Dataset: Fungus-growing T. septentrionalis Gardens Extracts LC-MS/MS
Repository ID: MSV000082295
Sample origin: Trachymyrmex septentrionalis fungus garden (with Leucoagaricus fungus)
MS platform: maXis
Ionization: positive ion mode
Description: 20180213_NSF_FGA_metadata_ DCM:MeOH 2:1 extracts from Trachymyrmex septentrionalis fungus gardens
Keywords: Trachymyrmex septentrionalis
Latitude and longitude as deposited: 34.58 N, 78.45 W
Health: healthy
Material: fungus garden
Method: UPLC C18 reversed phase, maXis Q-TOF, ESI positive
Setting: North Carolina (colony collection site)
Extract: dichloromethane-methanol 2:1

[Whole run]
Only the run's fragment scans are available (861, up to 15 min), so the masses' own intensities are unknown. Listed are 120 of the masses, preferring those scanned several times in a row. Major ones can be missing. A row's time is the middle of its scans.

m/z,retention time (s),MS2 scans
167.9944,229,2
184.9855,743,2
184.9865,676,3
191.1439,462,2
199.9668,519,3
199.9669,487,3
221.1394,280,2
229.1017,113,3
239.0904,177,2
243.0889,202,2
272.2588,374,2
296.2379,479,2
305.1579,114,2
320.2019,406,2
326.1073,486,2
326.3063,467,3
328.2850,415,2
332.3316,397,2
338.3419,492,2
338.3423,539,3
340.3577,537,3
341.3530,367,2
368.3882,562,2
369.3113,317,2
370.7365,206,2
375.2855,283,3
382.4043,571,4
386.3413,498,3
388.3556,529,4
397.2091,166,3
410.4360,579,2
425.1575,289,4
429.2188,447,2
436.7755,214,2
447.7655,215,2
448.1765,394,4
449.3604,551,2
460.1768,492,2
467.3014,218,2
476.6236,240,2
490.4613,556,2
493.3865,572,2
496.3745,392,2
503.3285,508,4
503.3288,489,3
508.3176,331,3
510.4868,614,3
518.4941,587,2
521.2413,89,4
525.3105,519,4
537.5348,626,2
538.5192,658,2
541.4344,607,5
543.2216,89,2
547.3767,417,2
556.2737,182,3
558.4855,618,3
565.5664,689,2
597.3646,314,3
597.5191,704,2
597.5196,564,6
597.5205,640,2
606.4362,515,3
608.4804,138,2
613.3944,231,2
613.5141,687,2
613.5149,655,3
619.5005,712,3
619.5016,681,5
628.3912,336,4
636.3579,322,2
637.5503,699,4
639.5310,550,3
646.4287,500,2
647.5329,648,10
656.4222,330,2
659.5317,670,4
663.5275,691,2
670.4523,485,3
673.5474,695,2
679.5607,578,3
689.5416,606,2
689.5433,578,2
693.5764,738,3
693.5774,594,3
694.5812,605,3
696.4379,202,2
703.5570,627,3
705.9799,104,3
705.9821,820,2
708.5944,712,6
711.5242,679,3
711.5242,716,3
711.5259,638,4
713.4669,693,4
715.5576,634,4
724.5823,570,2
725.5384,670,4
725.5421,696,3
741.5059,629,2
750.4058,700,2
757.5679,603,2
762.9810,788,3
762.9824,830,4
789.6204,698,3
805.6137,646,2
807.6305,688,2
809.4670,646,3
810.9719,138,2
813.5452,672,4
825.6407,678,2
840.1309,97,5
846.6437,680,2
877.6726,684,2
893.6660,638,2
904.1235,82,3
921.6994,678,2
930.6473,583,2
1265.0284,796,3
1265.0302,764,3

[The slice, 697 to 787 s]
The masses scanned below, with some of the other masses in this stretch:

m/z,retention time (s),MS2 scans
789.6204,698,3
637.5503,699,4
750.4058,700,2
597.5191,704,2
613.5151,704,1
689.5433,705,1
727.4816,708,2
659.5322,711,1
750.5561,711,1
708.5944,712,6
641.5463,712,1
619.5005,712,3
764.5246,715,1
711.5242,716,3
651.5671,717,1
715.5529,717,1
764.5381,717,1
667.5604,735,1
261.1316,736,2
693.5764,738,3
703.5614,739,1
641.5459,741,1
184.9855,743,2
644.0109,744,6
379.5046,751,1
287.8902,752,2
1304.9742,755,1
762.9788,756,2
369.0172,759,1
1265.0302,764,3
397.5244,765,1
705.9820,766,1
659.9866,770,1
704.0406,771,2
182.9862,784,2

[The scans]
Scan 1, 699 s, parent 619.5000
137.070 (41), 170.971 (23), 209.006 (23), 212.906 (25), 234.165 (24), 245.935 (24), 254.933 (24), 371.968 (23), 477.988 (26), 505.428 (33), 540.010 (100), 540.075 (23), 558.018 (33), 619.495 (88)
No confident match or formula.

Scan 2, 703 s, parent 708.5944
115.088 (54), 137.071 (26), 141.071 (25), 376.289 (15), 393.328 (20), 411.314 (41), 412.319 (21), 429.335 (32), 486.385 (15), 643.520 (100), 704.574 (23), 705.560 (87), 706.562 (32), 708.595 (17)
Small ions: 141.071 C11H9+, 115.088 C5H11N2O+.

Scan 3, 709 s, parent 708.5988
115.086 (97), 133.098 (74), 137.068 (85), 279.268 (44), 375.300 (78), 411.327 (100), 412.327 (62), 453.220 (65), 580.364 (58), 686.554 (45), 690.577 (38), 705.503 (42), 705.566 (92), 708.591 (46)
Small ions: 115.086 C5H11N2O+.

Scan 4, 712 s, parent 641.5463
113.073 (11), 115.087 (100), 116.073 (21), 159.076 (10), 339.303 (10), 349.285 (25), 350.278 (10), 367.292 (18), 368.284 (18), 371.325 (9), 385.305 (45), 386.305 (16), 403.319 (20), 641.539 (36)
Likely formula C37H72N2O6 ([M+H]+, ion C37H73N2O6+).
Peak formulas, by exact mass: 115.087: C5H11N2O+ | 159.076: C6H11N2O3+ | 349.285: C21H37N2O2+ | 371.325: C21H43N2O3+ | 385.305: C21H41N2O4+ | 403.319: C21H43N2O5+

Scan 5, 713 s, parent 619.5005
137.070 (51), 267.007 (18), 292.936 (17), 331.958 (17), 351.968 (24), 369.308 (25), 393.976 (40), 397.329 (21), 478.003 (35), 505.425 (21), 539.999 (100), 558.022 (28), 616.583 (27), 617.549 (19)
Unknown.

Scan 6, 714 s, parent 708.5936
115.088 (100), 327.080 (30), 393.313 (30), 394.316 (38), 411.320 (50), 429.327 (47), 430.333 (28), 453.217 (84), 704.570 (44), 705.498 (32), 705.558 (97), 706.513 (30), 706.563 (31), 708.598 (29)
Small ions: 115.088 C5H11N2O+.

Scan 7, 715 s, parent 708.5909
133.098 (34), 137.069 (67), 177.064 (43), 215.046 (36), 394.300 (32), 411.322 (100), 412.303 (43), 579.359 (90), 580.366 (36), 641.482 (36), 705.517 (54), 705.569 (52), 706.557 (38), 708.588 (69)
No annotation.

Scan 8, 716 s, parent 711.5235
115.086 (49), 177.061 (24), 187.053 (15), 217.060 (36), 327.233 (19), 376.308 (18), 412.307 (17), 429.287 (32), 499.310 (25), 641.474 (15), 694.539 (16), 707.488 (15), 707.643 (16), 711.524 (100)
Small ions: 115.086 C5H11N2O+.

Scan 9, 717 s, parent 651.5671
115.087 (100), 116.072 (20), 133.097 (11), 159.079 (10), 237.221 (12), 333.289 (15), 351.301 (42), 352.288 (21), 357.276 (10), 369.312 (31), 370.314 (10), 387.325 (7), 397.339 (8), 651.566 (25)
Likely formula C39H74N2O5 ([M+H]+, ion C39H75N2O5+). Class: Carboxylic acids and derivatives.
Peak formulas, by exact mass: 115.087: C5H11N2O+ | 133.097: C5H13N2O2+ | 237.221: C16H29O+ | 333.289: C21H37N2O+ | 351.301: C21H39N2O2+ | 352.288: C24H36N2+• | 357.276: C19H37N2O4+ | 369.312: C21H41N2O3+ | 387.325: C21H43N2O4+ | 651.566: C39H75N2O5+ (precursor)
Ranked candidates for C39H74N2O5 [M+H]+: 0.09 CCCCCCCCC=CCCCCCCCC(=O)OC(CCCCCCCCCCCCC)CC(=O)NC(CCCN)C(=O)O (in silico) | 0.07 CCCCCCCCC=CCCCCCCCC(=O)OC(CCCCCCCC)CCCCCCC(=O)NC(CCCN)C(=O)O | 0.84 not listed

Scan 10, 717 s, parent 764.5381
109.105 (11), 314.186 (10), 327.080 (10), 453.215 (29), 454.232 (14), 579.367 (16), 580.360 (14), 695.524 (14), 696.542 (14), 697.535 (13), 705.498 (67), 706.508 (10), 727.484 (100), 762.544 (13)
Ion formula probably C40H79NO10P+. This scan alone may not settle the call.
Peak formulas, by exact mass: 579.367: C29H56O9P+ loss of C11H23NO | 580.360: C28H55NO9P+ loss of C12H24O | 695.524: C37H76O9P+ loss of C3H3NO | 697.535: C37H78O9P+ loss of C3HNO

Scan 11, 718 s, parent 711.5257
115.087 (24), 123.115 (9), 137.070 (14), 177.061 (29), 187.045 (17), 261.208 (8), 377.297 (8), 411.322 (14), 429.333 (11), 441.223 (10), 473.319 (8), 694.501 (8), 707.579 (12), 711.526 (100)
Losses from the precursor: NH3 to 694.501. Small ions: 115.087 C5H11N2O+.

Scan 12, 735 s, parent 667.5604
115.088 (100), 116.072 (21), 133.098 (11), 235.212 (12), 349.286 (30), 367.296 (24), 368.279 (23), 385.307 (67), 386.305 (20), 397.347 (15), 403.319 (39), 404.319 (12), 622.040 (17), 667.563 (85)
Small ions: 116.072 C5H10NO2+.

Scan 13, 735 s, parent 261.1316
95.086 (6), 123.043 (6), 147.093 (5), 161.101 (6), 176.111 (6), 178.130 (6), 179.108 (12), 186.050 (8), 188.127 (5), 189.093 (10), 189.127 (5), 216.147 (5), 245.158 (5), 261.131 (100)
Small ions: 95.086 C7H11+.

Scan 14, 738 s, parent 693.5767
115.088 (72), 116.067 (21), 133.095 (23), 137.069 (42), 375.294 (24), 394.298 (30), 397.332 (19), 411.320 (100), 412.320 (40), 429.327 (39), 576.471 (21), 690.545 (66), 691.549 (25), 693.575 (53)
Small ions: 115.088 C5H11N2O+.

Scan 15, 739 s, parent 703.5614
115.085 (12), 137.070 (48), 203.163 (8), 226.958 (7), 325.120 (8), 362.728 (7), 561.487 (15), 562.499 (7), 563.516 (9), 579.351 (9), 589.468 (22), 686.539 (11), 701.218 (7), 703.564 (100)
Ion formula probably C40H76N2NaO6+. This ion alone may not settle the call.
Peak formulas, by exact mass: 203.163: C11H23O3+ | 703.564: C40H76N2NaO6+ (precursor)

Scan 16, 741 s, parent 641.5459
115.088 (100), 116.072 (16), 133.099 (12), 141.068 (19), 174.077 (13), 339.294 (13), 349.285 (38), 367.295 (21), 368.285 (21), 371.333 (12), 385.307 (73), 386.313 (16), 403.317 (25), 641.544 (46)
Likely formula C37H72N2O6 ([M+H]+, ion C37H73N2O6+). Class: Carboxylic acids and derivatives.
Peak formulas, by exact mass: 115.088: C5H11N2O+ | 133.099: C5H13N2O2+ | 174.077: C7H12NO4+ | 339.294: C24H37N+• | 349.285: C21H37N2O2+ | 367.295: C21H39N2O3+ | 385.307: C21H41N2O4+ | 403.317: C21H43N2O5+ | 641.544: C37H73N2O6+ (precursor)

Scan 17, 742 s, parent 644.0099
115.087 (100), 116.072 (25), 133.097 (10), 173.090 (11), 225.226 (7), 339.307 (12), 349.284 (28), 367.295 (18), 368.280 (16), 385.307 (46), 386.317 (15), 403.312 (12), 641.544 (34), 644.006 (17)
Small ions: 115.087 C5H11N2O+.

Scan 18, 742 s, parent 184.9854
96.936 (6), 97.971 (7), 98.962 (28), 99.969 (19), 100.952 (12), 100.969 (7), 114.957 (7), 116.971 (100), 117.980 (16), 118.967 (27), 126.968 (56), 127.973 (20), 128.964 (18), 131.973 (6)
Reads as inorganic or metal-containing ion.

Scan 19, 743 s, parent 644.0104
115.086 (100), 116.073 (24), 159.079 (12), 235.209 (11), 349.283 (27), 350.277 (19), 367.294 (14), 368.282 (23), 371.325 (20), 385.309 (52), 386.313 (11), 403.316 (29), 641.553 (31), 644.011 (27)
Small ions: 115.086 C5H11N2O+.

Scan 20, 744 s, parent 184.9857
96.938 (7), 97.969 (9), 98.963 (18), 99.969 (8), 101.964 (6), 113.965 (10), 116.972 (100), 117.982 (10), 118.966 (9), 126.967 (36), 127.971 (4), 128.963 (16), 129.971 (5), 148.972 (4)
Reads as inorganic or metal-containing ion.

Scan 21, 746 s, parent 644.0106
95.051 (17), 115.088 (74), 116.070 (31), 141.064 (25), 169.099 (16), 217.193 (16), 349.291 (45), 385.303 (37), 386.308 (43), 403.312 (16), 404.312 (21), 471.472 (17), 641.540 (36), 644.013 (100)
Small ions: 116.070 C5H10NO2+, 115.088 C5H11N2O+.

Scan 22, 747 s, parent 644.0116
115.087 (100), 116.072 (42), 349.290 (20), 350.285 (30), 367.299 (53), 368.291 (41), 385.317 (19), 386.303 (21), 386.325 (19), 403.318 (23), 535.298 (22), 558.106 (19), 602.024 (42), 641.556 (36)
Small ions: 116.072 C5H10NO2+, 115.087 C5H11N2O+.

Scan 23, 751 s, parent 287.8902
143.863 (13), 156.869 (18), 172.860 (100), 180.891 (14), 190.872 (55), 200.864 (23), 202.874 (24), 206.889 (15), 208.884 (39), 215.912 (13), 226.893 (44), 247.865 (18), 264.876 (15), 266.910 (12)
Ion formula probably C4H5Cl2KNO5S+. This scan alone may not settle the call.

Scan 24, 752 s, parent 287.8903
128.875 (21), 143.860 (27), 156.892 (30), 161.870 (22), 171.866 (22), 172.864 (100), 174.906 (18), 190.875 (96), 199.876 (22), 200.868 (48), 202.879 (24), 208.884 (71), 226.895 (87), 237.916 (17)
Ion formula probably C4H5Cl2KNO5S+. This scan alone may not settle the call.

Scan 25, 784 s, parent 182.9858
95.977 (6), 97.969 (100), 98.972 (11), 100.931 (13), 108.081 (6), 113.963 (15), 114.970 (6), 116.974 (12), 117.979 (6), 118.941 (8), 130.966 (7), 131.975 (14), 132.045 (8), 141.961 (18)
Reads as inorganic or metal-containing ion.

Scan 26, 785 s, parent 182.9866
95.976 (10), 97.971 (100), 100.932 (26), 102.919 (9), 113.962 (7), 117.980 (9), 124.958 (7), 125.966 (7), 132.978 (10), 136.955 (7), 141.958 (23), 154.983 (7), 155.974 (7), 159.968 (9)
Reads as inorganic or metal-containing ion.

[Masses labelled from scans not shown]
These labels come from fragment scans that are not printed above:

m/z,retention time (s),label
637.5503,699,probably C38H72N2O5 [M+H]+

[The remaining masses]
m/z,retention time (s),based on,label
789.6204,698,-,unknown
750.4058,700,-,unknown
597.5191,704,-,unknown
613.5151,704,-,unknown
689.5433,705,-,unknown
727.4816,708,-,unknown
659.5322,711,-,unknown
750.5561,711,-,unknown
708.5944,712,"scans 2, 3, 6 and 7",unknown
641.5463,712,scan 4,probably C37H72N2O6 [M+H]+
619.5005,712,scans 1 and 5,unknown
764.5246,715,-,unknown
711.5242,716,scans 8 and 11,unknown
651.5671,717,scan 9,probably C39H74N2O5 [M+H]+
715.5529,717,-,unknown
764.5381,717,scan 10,tentatively C40H79NO10P+
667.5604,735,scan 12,unknown
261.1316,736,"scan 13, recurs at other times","unknown (perhaps background, or a peak's tail)"
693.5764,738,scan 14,unknown
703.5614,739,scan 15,tentatively C40H76N2NaO6+
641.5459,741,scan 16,probably C37H72N2O6 [M+H]+
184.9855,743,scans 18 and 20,probably an inorganic or metal-containing ion
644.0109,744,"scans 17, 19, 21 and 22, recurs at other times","unknown (perhaps background, or a peak's tail)"
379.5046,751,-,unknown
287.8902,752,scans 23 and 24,tentatively C4H5Cl2KNO5S+
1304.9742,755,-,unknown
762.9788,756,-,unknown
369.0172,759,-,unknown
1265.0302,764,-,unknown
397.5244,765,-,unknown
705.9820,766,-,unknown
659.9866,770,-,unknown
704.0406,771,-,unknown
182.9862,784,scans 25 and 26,probably an inorganic or metal-containing ion